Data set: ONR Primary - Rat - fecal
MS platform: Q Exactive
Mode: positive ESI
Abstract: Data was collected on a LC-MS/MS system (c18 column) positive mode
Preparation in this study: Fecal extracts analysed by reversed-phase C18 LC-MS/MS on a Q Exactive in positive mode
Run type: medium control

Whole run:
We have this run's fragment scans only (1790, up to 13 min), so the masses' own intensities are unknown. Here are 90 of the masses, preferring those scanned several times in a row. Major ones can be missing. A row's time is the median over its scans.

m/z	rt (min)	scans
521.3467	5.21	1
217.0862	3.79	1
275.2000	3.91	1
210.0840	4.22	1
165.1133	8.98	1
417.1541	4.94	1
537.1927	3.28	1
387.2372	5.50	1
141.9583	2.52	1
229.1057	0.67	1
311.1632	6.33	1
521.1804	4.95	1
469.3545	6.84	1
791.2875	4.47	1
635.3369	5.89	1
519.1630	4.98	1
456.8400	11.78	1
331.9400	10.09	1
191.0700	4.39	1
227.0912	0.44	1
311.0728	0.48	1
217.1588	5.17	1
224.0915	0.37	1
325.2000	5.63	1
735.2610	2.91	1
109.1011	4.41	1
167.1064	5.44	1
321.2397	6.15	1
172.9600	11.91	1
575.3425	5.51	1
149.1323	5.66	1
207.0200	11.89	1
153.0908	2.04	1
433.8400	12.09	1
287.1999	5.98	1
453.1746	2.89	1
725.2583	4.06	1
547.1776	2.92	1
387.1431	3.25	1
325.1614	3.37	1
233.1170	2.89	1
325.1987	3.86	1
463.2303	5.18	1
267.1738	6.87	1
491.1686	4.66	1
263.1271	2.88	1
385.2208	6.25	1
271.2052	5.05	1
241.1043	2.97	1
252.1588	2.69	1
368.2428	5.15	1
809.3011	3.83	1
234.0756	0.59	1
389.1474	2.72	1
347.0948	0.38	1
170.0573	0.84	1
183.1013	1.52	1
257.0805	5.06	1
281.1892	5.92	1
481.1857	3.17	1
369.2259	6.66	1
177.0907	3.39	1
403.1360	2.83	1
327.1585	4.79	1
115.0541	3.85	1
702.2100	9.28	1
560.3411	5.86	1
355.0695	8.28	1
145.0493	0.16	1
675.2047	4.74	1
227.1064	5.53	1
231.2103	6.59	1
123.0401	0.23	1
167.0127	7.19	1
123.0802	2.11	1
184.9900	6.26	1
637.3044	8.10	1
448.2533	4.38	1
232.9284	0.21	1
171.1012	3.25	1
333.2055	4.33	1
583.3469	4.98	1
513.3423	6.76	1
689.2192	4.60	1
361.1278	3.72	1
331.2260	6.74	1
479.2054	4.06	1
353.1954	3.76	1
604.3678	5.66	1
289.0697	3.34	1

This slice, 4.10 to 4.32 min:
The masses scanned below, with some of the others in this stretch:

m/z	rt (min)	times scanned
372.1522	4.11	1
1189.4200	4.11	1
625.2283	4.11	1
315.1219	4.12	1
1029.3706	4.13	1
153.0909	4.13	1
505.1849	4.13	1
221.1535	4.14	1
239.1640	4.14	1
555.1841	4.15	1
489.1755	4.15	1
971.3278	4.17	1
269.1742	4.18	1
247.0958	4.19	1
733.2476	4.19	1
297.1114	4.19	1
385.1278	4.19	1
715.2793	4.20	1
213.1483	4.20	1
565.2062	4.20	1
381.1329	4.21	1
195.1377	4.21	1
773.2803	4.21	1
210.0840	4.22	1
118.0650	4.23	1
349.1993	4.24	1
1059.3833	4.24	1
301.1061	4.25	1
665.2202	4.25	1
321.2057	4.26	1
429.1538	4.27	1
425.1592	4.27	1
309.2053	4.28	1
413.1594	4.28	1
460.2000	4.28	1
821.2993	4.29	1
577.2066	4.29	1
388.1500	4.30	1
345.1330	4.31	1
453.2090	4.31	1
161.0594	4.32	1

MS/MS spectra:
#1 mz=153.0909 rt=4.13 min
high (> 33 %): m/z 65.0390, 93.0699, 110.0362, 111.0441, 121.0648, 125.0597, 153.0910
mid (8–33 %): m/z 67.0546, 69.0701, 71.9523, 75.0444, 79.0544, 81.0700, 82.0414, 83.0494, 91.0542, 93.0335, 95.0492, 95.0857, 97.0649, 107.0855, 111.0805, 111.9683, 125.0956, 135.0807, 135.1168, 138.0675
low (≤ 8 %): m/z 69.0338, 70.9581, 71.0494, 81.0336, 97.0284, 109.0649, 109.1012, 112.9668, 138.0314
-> Ion formula C9H13O2+; adduct and structure open.
Peak assignments:
- 65.0390 C5H5+ loss of C4H8O2
- 67.0546 C5H7+ loss of C4H6O2
- 69.0338 C4H5O+ loss of C5H8O
- 69.0701 C5H9+ loss of C4H4O2
- 71.0494 C4H7O+ loss of C5H6O
- 75.0444 C3H7O2+ loss of C6H6
- 79.0544 C6H7+ loss of C3H6O2
- 81.0336 C5H5O+ loss of C4H8O
- 81.0700 C6H9+ loss of C3H4O2
- 83.0494 C5H7O+ loss of C4H6O
- 91.0542 C7H7+ loss of C2H6O2
- 93.0335 C6H5O+ loss of C3H8O
- 93.0699 C7H9+ loss of C2H4O2
- 95.0492 C6H7O+ loss of C3H6O
- 95.0857 C7H11+ loss of C2H2O2
- 97.0284 C5H5O2+ loss of C4H8
- 97.0649 C6H9O+ loss of C3H4O
- 107.0855 C8H11+ loss of CH2O2
- 109.0649 C7H9O+ loss of C2H4O
- 109.1012 C8H13+ loss of CO2
- 110.0362 C6H6O2+•
- 111.0441 C6H7O2+ loss of C3H6
- 111.0805 C7H11O+ loss of C2H2O
- 121.0648 C8H9O+ loss of CH4O
- 125.0597 C7H9O2+ loss of C2H4
- 125.0956 C8H13O+ loss of CO
- 135.0807 C9H11O+ loss of H2O
- 138.0675 C8H10O2+•
- 153.0910 C9H13O2+ precursor

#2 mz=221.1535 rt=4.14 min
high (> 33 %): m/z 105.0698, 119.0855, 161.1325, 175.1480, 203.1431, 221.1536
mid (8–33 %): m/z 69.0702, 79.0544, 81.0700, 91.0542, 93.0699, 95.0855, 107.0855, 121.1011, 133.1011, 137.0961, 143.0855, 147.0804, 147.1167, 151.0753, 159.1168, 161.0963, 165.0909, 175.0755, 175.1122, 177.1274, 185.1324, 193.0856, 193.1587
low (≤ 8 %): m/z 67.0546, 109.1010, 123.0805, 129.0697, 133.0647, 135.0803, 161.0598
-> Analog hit: Walleminone | C=C1CC(O)C(O)C(C)C(=O)CC2C1CC2(C)C | [M+H-H2O]+ | delta -14.0157 | -CH2. That gives C14H21O2+. Treat the relationship as a lead only.
Peak assignments:
- 67.0546 C5H7+ loss of C9H14O2
- 69.0702 C5H9+ loss of C9H12O2
- 79.0544 C6H7+ loss of C8H14O2
- 81.0700 C6H9+ loss of C8H12O2
- 91.0542 C7H7+ loss of C7H14O2
- 93.0699 C7H9+ loss of C7H12O2
- 95.0855 C7H11+ loss of C7H10O2
- 105.0698 C8H9+ loss of C6H12O2
- 107.0855 C8H11+ loss of C6H10O2
- 109.1010 C8H13+ loss of C6H8O2
- 119.0855 C9H11+ loss of C5H10O2
- 121.1011 C9H13+ loss of C5H8O2
- 123.0805 C8H11O+ loss of C6H10O
- 133.0647 C9H9O+ loss of C5H12O
- 133.1011 C10H13+ loss of C4H8O2
- 135.0803 C9H11O+ loss of C5H10O
- 137.0961 C9H13O+ loss of C5H8O
- 143.0855 C11H11+
- 147.0804 C10H11O+ loss of C4H10O
- 147.1167 C11H15+ loss of C3H6O2
- 151.0753 C9H11O2+ loss of C5H10
- 159.1168 C12H15+ loss of C2H6O2
- 161.0963 C11H13O+ loss of C3H8O
- 161.1325 C12H17+ loss of C2H4O2
- 165.0909 C10H13O2+ loss of C4H8
- 175.1122 C12H15O+ loss of C2H6O
- 175.1480 C13H19+ loss of CH2O2
- 177.1274 C12H17O+ loss of C2H4O
- 185.1324 C14H17+ loss of 2 H2O
- 203.1431 C14H19O+ loss of H2O
- 221.1536 C14H21O2+ precursor

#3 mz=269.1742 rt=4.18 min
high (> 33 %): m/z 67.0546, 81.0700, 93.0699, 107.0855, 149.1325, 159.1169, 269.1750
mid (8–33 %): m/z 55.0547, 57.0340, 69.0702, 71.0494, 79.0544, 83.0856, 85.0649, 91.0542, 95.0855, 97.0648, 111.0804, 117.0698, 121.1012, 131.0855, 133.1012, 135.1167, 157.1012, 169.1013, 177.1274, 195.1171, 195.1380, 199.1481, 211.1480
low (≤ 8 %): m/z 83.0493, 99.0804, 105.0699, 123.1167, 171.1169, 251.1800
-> Ion formula C15H25O4+; adduct and structure open.
Peak assignments:
- 55.0547 C4H7+
- 57.0340 C3H5O+
- 67.0546 C5H7+
- 69.0702 C5H9+
- 71.0494 C4H7O+ loss of C11H18O3
- 79.0544 C6H7+ loss of C9H18O4
- 81.0700 C6H9+ loss of C9H16O4
- 83.0493 C5H7O+ loss of C10H18O3
- 83.0856 C6H11+ loss of C9H14O4
- 85.0649 C5H9O+ loss of C10H16O3
- 91.0542 C7H7+ loss of C8H18O4
- 93.0699 C7H9+ loss of C8H16O4
- 95.0855 C7H11+ loss of C8H14O4
- 97.0648 C6H9O+ loss of C9H16O3
- 99.0804 C6H11O+ loss of C9H14O3
- 105.0699 C8H9+ loss of C7H16O4
- 107.0855 C8H11+ loss of C7H14O4
- 111.0804 C7H11O+ loss of C8H14O3
- 117.0698 C9H9+
- 121.1012 C9H13+ loss of C6H12O4
- 123.1167 C9H15+ loss of C6H10O4
- 131.0855 C10H11+
- 133.1012 C10H13+ loss of C5H12O4
- 135.1167 C10H15+ loss of C5H10O4
- 149.1325 C11H17+ loss of C4H8O4
- 157.1012 C12H13+
- 159.1169 C12H15+
- 169.1013 C13H13+
- 171.1169 C13H15+
- 177.1274 C12H17O+ loss of C3H8O3
- 195.1380 C12H19O2+ loss of C3H6O2
- 269.1750 C15H25O4+ precursor

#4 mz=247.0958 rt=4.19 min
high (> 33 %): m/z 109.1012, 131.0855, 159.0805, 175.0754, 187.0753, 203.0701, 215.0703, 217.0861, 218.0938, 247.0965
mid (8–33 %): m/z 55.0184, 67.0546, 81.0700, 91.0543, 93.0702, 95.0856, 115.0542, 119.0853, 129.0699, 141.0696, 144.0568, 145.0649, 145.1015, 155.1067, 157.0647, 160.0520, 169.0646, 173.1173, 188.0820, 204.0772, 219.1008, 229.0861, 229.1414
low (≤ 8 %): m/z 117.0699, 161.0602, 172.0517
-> Ion formula C14H15O4+; adduct and structure open.
Peak assignments:
- 55.0184 C3H3O+ loss of C11H12O3
- 67.0546 C5H7+ loss of C9H8O4
- 81.0700 C6H9+ loss of C8H6O4
- 91.0543 C7H7+ loss of C7H8O4
- 93.0702 C7H9+ loss of C7H6O4
- 95.0856 C7H11+ loss of C7H4O4
- 115.0542 C9H7+ loss of C5H8O4
- 117.0699 C9H9+ loss of C5H6O4
- 119.0853 C9H11+ loss of C5H4O4
- 129.0699 C10H9+ loss of C4H6O4
- 131.0855 C10H11+ loss of C4H4O4
- 141.0696 C11H9+ loss of C3H6O4
- 144.0568 C10H8O+•
- 145.0649 C10H9O+ loss of C4H6O3
- 145.1015 C11H13+ loss of C3H2O4
- 157.0647 C11H9O+ loss of C3H6O3
- 159.0805 C11H11O+ loss of C3H4O3
- 160.0520 C10H8O2+•
- 161.0602 C10H9O2+ loss of C4H6O2
- 169.0646 C12H9O+ loss of C2H6O3
- 175.0754 C11H11O2+ loss of C3H4O2
- 187.0753 C12H11O2+ loss of C2H4O2
- 203.0701 C12H11O3+ loss of C2H4O
- 215.0703 C13H11O3+ loss of CH4O
- 217.0861 C13H13O3+ loss of CH2O
- 218.0938 C13H14O3+•
- 219.1008 C13H15O3+ loss of CO
- 229.0861 C14H13O3+ loss of H2O
- 247.0965 C14H15O4+ precursor

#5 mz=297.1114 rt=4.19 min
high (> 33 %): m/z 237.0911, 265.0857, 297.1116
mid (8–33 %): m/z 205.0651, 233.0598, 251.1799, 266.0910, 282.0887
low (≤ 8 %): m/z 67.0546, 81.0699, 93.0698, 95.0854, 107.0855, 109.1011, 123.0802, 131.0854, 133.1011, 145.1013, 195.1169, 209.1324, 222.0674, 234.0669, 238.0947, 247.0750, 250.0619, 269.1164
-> Ion formula C18H17O4+; adduct and structure open.
Peak assignments:
- 81.0699 C6H9+
- 95.0854 C7H11+
- 107.0855 C8H11+ loss of C10H6O4
- 123.0802 C8H11O+ loss of C10H6O3
- 195.1169 C15H15+ loss of C3H2O4
- 205.0651 C15H9O+ loss of C3H8O3
- 233.0598 C16H9O2+
- 237.0911 C16H13O2+ loss of C2H4O2
- 265.0857 C17H13O3+ loss of CH4O
- 297.1116 C18H17O4+ precursor

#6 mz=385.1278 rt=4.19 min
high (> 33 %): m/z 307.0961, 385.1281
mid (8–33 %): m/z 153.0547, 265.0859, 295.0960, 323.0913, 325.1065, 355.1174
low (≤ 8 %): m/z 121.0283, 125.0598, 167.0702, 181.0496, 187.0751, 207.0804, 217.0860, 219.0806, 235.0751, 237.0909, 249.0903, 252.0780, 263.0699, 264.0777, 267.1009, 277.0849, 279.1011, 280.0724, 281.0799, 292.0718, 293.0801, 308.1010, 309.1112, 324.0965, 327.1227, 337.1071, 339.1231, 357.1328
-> Ion formula C21H21O7+; adduct and structure open.
Peak assignments:
- 121.0283 C7H5O2+
- 125.0598 C7H9O2+
- 153.0547 C8H9O3+
- 167.0702 C9H11O3+
- 181.0496 C9H9O4+
- 187.0751 C12H11O2+ loss of C9H10O5
- 207.0804 C15H11O+ loss of C6H10O6
- 217.0860 C13H13O3+ loss of C8H8O4
- 219.0806 C16H11O+ loss of C5H10O6
- 235.0751 C16H11O2+ loss of C5H10O5
- 237.0909 C16H13O2+ loss of C5H8O5
- 249.0903 C17H13O2+ loss of C4H8O5
- 252.0780 C16H12O3+•
- 263.0699 C17H11O3+ loss of C4H10O4
- 264.0777 C17H12O3+•
- 265.0859 C17H13O3+ loss of C4H8O4
- 267.1009 C17H15O3+ loss of C4H6O4
- 277.0849 C18H13O3+ loss of C3H8O4
- 279.1011 C18H15O3+ loss of C3H6O4
- 281.0799 C17H13O4+ loss of C4H8O3
- 293.0801 C18H13O4+ loss of C3H8O3
- 295.0960 C18H15O4+ loss of C3H6O3
- 307.0961 C19H15O4+ loss of C2H6O3
- 309.1112 C19H17O4+ loss of C2H4O3
- 323.0913 C19H15O5+ loss of C2H6O2
- 325.1065 C19H17O5+ loss of C2H4O2
- 327.1227 C19H19O5+ loss of C2H2O2
- 337.1071 C20H17O5+ loss of CH4O2
- 339.1231 C20H19O5+ loss of CH2O2
- 355.1174 C20H19O6+ loss of CH2O
- 357.1328 C20H21O6+ loss of CO
- 385.1281 C21H21O7+ precursor

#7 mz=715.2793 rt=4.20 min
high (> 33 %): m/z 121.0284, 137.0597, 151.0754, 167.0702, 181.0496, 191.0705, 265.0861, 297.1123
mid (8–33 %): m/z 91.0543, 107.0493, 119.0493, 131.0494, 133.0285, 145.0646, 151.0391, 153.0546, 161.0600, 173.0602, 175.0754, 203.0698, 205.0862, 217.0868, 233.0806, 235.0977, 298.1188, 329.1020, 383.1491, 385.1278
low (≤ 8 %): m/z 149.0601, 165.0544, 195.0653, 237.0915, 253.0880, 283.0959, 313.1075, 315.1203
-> Ion formula probably C33H47O17+.
Peak assignments:
- 91.0543 C7H7+
- 107.0493 C7H7O+
- 119.0493 C8H7O+
- 121.0284 C7H5O2+
- 131.0494 C9H7O+
- 133.0285 C8H5O2+
- 137.0597 C8H9O2+
- 145.0646 C10H9O+
- 149.0601 C9H9O2+
- 151.0391 C8H7O3+
- 151.0754 C9H11O2+
- 153.0546 C8H9O3+
- 161.0600 C10H9O2+
- 165.0544 C9H9O3+
- 167.0702 C9H11O3+
- 173.0602 C11H9O2+
- 175.0754 C11H11O2+
- 181.0496 C9H9O4+
- 191.0705 C11H11O3+
- 195.0653 C10H11O4+
- 203.0698 C12H11O3+
- 205.0862 C12H13O3+
- 217.0868 C13H13O3+
- 233.0806 C13H13O4+
- 237.0915 C16H13O2+
- 265.0861 C17H13O3+
- 283.0959 C17H15O4+
- 297.1123 C18H17O4+
- 298.1188 C18H18O4+•
- 313.1075 C18H17O5+
- 329.1020 C18H17O6+
- 383.1491 C22H23O6+
- 385.1278 C21H21O7+

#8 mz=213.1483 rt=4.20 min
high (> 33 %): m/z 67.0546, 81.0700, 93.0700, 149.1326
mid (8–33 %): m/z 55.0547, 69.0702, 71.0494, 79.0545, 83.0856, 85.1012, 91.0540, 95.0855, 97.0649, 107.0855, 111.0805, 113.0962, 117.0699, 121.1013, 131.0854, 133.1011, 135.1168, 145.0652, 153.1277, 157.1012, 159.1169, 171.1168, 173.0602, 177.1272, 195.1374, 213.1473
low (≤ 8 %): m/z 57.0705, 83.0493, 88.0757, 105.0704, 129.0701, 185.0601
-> Ion formula C12H21O3+; adduct and structure open.
Peak assignments:
- 55.0547 C4H7+ loss of C8H14O3
- 57.0705 C4H9+ loss of C8H12O3
- 67.0546 C5H7+ loss of C7H14O3
- 69.0702 C5H9+ loss of C7H12O3
- 71.0494 C4H7O+ loss of C8H14O2
- 79.0545 C6H7+ loss of C6H14O3
- 81.0700 C6H9+ loss of C6H12O3
- 83.0493 C5H7O+ loss of C7H14O2
- 83.0856 C6H11+ loss of C6H10O3
- 85.1012 C6H13+ loss of C6H8O3
- 91.0540 C7H7+
- 93.0700 C7H9+ loss of C5H12O3
- 95.0855 C7H11+ loss of C5H10O3
- 97.0649 C6H9O+ loss of C6H12O2
- 105.0704 C8H9+
- 107.0855 C8H11+ loss of C4H10O3
- 111.0805 C7H11O+ loss of C5H10O2
- 113.0962 C7H13O+ loss of C5H8O2
- 117.0699 C9H9+
- 121.1013 C9H13+ loss of C3H8O3
- 129.0701 C10H9+
- 131.0854 C10H11+
- 133.1011 C10H13+
- 135.1168 C10H15+ loss of C2H6O3
- 149.1326 C11H17+ loss of CH2O2 + H2O
- 153.1277 C10H17O+ loss of C2H4O2
- 159.1169 C12H15+ loss of 3 H2O
- 177.1272 C12H17O+ loss of 2 H2O
- 195.1374 C12H19O2+ loss of H2O
- 213.1473 C12H21O3+ precursor

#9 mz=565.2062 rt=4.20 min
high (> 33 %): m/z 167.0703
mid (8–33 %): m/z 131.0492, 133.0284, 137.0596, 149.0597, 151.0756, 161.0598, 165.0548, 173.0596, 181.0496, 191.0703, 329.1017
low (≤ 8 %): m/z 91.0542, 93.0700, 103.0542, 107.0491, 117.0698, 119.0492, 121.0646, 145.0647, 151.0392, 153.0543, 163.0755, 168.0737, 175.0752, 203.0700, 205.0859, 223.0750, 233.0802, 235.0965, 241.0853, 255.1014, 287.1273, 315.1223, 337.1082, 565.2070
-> Ion formula C31H33O10+; adduct and structure open.
Peak assignments:
- 91.0542 C7H7+
- 103.0542 C8H7+
- 107.0491 C7H7O+
- 121.0646 C8H9O+
- 131.0492 C9H7O+
- 133.0284 C8H5O2+
- 137.0596 C8H9O2+
- 145.0647 C10H9O+
- 149.0597 C9H9O2+
- 151.0392 C8H7O3+
- 151.0756 C9H11O2+
- 153.0543 C8H9O3+
- 161.0598 C10H9O2+
- 163.0755 C10H11O2+
- 165.0548 C9H9O3+
- 167.0703 C9H11O3+
- 173.0596 C11H9O2+
- 175.0752 C11H11O2+
- 181.0496 C9H9O4+
- 191.0703 C11H11O3+
- 203.0700 C12H11O3+
- 205.0859 C12H13O3+
- 223.0750 C15H11O2+
- 233.0802 C13H13O4+
- 235.0965 C13H15O4+
- 241.0853 C15H13O3+
- 255.1014 C16H15O3+
- 287.1273 C17H19O4+
- 315.1223 C18H19O5+
- 329.1017 C18H17O6+
- 565.2070 C31H33O10+ precursor

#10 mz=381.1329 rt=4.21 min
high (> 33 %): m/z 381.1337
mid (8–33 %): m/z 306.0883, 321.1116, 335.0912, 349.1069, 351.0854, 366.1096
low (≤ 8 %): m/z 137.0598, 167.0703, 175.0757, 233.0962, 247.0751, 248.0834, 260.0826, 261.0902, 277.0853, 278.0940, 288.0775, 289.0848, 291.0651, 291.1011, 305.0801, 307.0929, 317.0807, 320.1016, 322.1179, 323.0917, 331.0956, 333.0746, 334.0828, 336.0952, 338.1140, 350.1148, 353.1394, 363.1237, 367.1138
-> Ion formula C22H21O6+; adduct and structure open.
Peak assignments:
- 137.0598 C8H9O2+
- 167.0703 C9H11O3+
- 175.0757 C11H11O2+
- 233.0962 C17H13O+ loss of C5H8O5
- 247.0751 C17H11O2+ loss of C5H10O4
- 260.0826 C18H12O2+•
- 261.0902 C18H13O2+ loss of C4H8O4
- 277.0853 C18H13O3+ loss of C4H8O3
- 278.0940 C18H14O3+•
- 288.0775 C19H12O3+•
- 289.0848 C19H13O3+ loss of C3H8O3
- 291.0651 C18H11O4+ loss of C4H10O2
- 291.1011 C19H15O3+ loss of C3H6O3
- 305.0801 C19H13O4+ loss of C3H8O2
- 306.0883 C19H14O4+•
- 317.0807 C20H13O4+
- 321.1116 C20H17O4+ loss of C2H4O2
- 323.0917 C19H15O5+ loss of C3H6O
- 331.0956 C21H15O4+
- 333.0746 C20H13O5+
- 334.0828 C20H14O5+•
- 335.0912 C20H15O5+ loss of C2H6O
- 338.1140 C20H18O5+•
- 349.1069 C21H17O5+ loss of CH4O
- 350.1148 C21H18O5+•
- 351.0854 C20H15O6+ loss of C2H6
- 353.1394 C21H21O5+ loss of CO
- 363.1237 C22H19O5+ loss of H2O
- 366.1096 C21H18O6+•
- 381.1337 C22H21O6+ precursor

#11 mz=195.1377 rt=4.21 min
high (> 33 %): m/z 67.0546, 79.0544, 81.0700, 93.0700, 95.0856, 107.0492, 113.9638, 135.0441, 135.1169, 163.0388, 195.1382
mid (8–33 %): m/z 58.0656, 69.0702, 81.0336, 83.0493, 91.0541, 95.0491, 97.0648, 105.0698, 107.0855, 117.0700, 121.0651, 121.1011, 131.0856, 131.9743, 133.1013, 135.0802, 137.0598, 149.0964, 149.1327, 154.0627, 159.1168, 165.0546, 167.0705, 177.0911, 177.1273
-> Ion formula C12H19O2+; adduct and structure open.
Peak assignments:
- 67.0546 C5H7+ loss of C7H12O2
- 69.0702 C5H9+ loss of C7H10O2
- 79.0544 C6H7+ loss of C6H12O2
- 81.0336 C5H5O+ loss of C7H14O
- 81.0700 C6H9+ loss of C6H10O2
- 83.0493 C5H7O+ loss of C7H12O
- 91.0541 C7H7+ loss of C5H12O2
- 93.0700 C7H9+ loss of C5H10O2
- 95.0491 C6H7O+ loss of C6H12O
- 95.0856 C7H11+ loss of C5H8O2
- 97.0648 C6H9O+ loss of C6H10O
- 105.0698 C8H9+ loss of C4H10O2
- 107.0492 C7H7O+ loss of C5H12O
- 107.0855 C8H11+ loss of C4H8O2
- 117.0700 C9H9+
- 121.0651 C8H9O+ loss of C4H10O
- 121.1011 C9H13+ loss of C3H6O2
- 131.0856 C10H11+
- 133.1013 C10H13+ loss of C2H6O2
- 135.0802 C9H11O+ loss of C3H8O
- 135.1169 C10H15+ loss of C2H4O2
- 137.0598 C8H9O2+ loss of C4H10
- 149.0964 C10H13O+ loss of C2H6O
- 149.1327 C11H17+ loss of CH2O2
- 159.1168 C12H15+ loss of 2 H2O
- 177.1273 C12H17O+ loss of H2O
- 195.1382 C12H19O2+ precursor

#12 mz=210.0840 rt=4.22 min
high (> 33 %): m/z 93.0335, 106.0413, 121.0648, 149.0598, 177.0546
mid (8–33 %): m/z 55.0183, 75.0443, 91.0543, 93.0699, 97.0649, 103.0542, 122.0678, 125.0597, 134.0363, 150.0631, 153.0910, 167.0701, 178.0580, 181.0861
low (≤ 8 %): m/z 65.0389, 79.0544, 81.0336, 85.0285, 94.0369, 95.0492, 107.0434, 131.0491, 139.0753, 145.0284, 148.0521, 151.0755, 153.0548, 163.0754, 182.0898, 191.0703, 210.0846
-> Ion formula C11H13O4+; adduct and structure open. What was isolated is the M+1 isotope of that ion.

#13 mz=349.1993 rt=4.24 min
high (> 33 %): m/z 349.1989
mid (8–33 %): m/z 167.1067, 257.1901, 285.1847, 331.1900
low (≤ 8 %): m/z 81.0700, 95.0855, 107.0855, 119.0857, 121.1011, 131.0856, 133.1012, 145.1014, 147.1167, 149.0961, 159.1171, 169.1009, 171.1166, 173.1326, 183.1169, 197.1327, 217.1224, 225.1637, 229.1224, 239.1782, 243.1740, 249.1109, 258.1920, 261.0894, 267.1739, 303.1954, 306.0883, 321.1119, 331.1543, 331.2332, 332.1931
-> Ion C20H29O5+, likely [M+H]+ of C20H28O5; structure open.
Possible structures for C20H28O5 [M+H]+ (probability):
- Gibberellin A53, C=C1CC23CC1(O)CCC2C1(C)CCCC(C)(C(=O)O)C1C3C(=O)O 0.06
- Gibberellin A112, C=C1CC23CC1C(O)CC2C1(C)CCCC(C)(C(=O)O)C1C3C(=O)O 0.05
- Gibberellin A14, C=C1CC23CC1CCC2C1(C)CCC(O)C(C)(C(=O)O)C1C3C(=O)O 0.04
- something else 0.85
Peak assignments:
- 81.0700 C6H9+
- 95.0855 C7H11+
- 107.0855 C8H11+
- 119.0857 C9H11+
- 121.1011 C9H13+
- 131.0856 C10H11+
- 133.1012 C10H13+
- 145.1014 C11H13+
- 147.1167 C11H15+
- 149.0961 C10H13O+
- 159.1171 C12H15+ loss of C8H14O5
- 167.1067 C10H15O2+ loss of C10H14O3
- 171.1166 C13H15+ loss of C7H14O5
- 173.1326 C13H17+ loss of C7H12O5
- 183.1169 C14H15+ loss of C6H14O5
- 197.1327 C15H17+ loss of C5H12O5
- 217.1224 C14H17O2+ loss of C6H12O3
- 225.1637 C17H21+ loss of C3H8O5
- 243.1740 C17H23O+ loss of C3H6O4
- 257.1901 C18H25O+ loss of C2H4O4
- 267.1739 C19H23O+
- 285.1847 C19H25O2+ loss of CH2O2 + H2O
- 303.1954 C19H27O3+ loss of CH2O2
- 331.1900 C20H27O4+ loss of H2O
- 349.1989 C20H29O5+ precursor

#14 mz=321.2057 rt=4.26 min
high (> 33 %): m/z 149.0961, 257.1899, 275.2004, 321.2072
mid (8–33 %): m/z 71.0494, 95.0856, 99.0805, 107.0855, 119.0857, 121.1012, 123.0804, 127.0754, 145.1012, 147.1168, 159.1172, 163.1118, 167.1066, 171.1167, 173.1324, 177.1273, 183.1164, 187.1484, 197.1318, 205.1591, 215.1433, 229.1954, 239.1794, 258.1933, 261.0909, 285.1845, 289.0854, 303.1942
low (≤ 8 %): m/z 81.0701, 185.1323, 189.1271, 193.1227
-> Ion C19H29O4+, likely [M+H]+ of C19H28O4; structure open.
Peak assignments:
- 71.0494 C4H7O+
- 81.0701 C6H9+
- 95.0856 C7H11+
- 99.0805 C6H11O+
- 107.0855 C8H11+
- 119.0857 C9H11+
- 121.1012 C9H13+
- 123.0804 C8H11O+ loss of C11H18O3
- 127.0754 C7H11O2+ loss of C12H18O2
- 145.1012 C11H13+ loss of C8H16O4
- 147.1168 C11H15+ loss of C8H14O4
- 149.0961 C10H13O+ loss of C9H16O3
- 159.1172 C12H15+ loss of C7H14O4
- 163.1118 C11H15O+ loss of C8H14O3
- 167.1066 C10H15O2+ loss of C9H14O2
- 171.1167 C13H15+ loss of C6H14O4
- 173.1324 C13H17+ loss of C6H12O4
- 177.1273 C12H17O+ loss of C7H12O3
- 185.1323 C14H17+ loss of C5H12O4
- 187.1484 C14H19+ loss of C5H10O4
- 189.1271 C13H17O+ loss of C6H12O3
- 193.1227 C12H17O2+ loss of C7H12O2
- 205.1591 C14H21O+ loss of C5H8O3
- 215.1433 C15H19O+ loss of C4H10O3
- 229.1954 C17H25+ loss of C2H4O4
- 239.1794 C18H23+
- 257.1899 C18H25O+ loss of CH2O2 + H2O
- 275.2004 C18H27O2+ loss of CH2O2
- 285.1845 C19H25O2+ loss of 2 H2O
- 303.1942 C19H27O3+ loss of H2O
- 321.2072 C19H29O4+ precursor

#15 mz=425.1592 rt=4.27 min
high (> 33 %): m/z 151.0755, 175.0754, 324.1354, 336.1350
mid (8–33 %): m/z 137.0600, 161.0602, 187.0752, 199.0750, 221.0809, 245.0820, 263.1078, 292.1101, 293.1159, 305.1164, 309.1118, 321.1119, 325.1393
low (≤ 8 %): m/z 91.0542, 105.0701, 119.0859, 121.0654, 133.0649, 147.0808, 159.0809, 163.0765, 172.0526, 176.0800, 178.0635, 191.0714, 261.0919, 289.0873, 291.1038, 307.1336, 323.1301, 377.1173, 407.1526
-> Ion formula probably C24H25O7+.
Peak assignments:
- 91.0542 C7H7+
- 119.0859 C9H11+
- 121.0654 C8H9O+
- 133.0649 C9H9O+
- 137.0600 C8H9O2+
- 147.0808 C10H11O+
- 151.0755 C9H11O2+
- 161.0602 C10H9O2+
- 175.0754 C11H11O2+
- 187.0752 C12H11O2+
- 199.0750 C13H11O2+
- 221.0809 C12H13O4+
- 305.1164 C20H17O3+ loss of C4H8O4
- 307.1336 C20H19O3+ loss of C4H6O4
- 309.1118 C19H17O4+ loss of C5H8O3
- 321.1119 C20H17O4+ loss of C4H8O3
- 324.1354 C20H20O4+•
- 336.1350 C21H20O4+•

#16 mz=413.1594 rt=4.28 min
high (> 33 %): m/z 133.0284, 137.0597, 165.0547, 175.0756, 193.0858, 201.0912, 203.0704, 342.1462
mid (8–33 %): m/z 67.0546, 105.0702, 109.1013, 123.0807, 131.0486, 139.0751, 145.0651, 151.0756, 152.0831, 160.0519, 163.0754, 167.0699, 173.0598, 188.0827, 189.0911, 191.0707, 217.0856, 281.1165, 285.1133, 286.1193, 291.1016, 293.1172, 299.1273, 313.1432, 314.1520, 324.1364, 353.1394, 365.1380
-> Ion C23H25O7+, likely [M+H]+ of C23H24O7; structure open.
Peak assignments:
- 67.0546 C5H7+
- 105.0702 C8H9+
- 109.1013 C8H13+
- 123.0807 C8H11O+
- 131.0486 C9H7O+
- 133.0284 C8H5O2+
- 137.0597 C8H9O2+
- 139.0751 C8H11O2+
- 145.0651 C10H9O+
- 151.0756 C9H11O2+
- 152.0831 C9H12O2+•
- 160.0519 C10H8O2+•
- 163.0754 C10H11O2+
- 165.0547 C9H9O3+
- 167.0699 C9H11O3+
- 173.0598 C11H9O2+
- 175.0756 C11H11O2+
- 188.0827 C12H12O2+•
- 189.0911 C12H13O2+
- 191.0707 C11H11O3+
- 193.0858 C11H13O3+
- 201.0912 C13H13O2+
- 203.0704 C12H11O3+
- 217.0856 C13H13O3+ loss of C10H12O4
- 281.1165 C18H17O3+ loss of C5H8O4
- 286.1193 C17H18O4+•
- 291.1016 C19H15O3+ loss of C4H10O4
- 293.1172 C19H17O3+ loss of C4H8O4
- 299.1273 C18H19O4+ loss of C5H6O3
- 313.1432 C19H21O4+ loss of C4H4O3
- 314.1520 C19H22O4+•
- 324.1364 C20H20O4+•
- 342.1462 C20H22O5+•
- 353.1394 C21H21O5+ loss of C2H4O2
- 365.1380 C22H21O5+ loss of CH4O2

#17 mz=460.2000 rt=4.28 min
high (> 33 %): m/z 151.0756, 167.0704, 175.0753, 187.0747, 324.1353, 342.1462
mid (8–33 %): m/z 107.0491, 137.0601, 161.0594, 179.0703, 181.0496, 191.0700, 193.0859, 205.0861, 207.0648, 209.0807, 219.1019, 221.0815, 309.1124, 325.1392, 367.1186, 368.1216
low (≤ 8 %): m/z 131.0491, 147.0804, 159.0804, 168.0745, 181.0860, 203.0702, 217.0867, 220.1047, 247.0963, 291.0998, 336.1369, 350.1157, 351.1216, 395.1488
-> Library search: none. Formula candidates: C21H34NO8S+ 0.31. Fragments with one fitting formula: 167.0704 C9H11O3+, 151.0756 C9H11O2+, 137.0601 C8H9O2+, 107.0491 C7H7O+.

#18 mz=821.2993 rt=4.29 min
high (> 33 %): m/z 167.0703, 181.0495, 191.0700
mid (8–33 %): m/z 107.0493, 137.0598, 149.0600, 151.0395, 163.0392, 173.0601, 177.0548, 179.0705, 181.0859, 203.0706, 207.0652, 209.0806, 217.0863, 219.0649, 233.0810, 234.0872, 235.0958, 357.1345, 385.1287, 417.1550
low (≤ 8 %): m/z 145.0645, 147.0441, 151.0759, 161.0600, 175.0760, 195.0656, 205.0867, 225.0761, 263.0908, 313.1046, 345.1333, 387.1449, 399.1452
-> Ion formula probably C43H49O16+.
Peak assignments:
- 107.0493 C7H7O+
- 137.0598 C8H9O2+
- 147.0441 C9H7O2+
- 149.0600 C9H9O2+
- 151.0395 C8H7O3+
- 151.0759 C9H11O2+
- 161.0600 C10H9O2+
- 163.0392 C9H7O3+
- 167.0703 C9H11O3+
- 173.0601 C11H9O2+
- 175.0760 C11H11O2+
- 177.0548 C10H9O3+
- 179.0705 C10H11O3+
- 181.0495 C9H9O4+
- 181.0859 C10H13O3+
- 191.0700 C11H11O3+
- 195.0656 C10H11O4+
- 203.0706 C12H11O3+
- 205.0867 C12H13O3+
- 207.0652 C11H11O4+
- 209.0806 C11H13O4+
- 217.0863 C13H13O3+
- 219.0649 C12H11O4+
- 225.0761 C11H13O5+
- 233.0810 C13H13O4+
- 235.0958 C13H15O4+
- 345.1333 C19H21O6+
- 385.1287 C21H21O7+
- 387.1449 C21H23O7+
- 417.1550 C22H25O8+

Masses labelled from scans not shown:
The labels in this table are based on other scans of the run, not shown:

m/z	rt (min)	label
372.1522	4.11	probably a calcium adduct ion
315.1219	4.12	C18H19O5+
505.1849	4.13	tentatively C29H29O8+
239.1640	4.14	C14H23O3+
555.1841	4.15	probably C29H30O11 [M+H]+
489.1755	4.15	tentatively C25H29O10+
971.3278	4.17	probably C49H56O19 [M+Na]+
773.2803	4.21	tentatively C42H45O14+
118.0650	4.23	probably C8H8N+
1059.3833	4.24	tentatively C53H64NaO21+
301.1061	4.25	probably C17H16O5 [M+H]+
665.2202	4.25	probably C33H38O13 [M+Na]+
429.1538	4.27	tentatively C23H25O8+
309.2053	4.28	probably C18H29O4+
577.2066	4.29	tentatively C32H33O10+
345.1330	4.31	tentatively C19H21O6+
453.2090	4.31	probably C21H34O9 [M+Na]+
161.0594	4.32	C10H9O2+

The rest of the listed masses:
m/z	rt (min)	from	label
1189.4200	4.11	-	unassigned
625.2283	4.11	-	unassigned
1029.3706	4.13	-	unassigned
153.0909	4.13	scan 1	C9H13O2+
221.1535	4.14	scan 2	C14H21O2+
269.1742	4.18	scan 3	C15H25O4+
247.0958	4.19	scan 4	C14H15O4+
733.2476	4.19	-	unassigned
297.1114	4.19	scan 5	C18H17O4+
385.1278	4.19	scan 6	C21H21O7+
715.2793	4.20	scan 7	tentatively C33H47O17+
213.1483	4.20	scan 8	C12H21O3+
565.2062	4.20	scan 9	C31H33O10+
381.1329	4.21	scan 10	C22H21O6+
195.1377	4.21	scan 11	C12H19O2+
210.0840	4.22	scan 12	perhaps an isotope peak of C11H13O4+
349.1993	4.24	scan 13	probably C20H28O5 [M+H]+
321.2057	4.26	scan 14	probably C19H28O4 [M+H]+
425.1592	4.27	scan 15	tentatively C24H25O7+
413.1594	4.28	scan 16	probably C23H24O7 [M+H]+
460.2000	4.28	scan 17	unassigned
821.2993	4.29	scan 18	tentatively C43H49O16+
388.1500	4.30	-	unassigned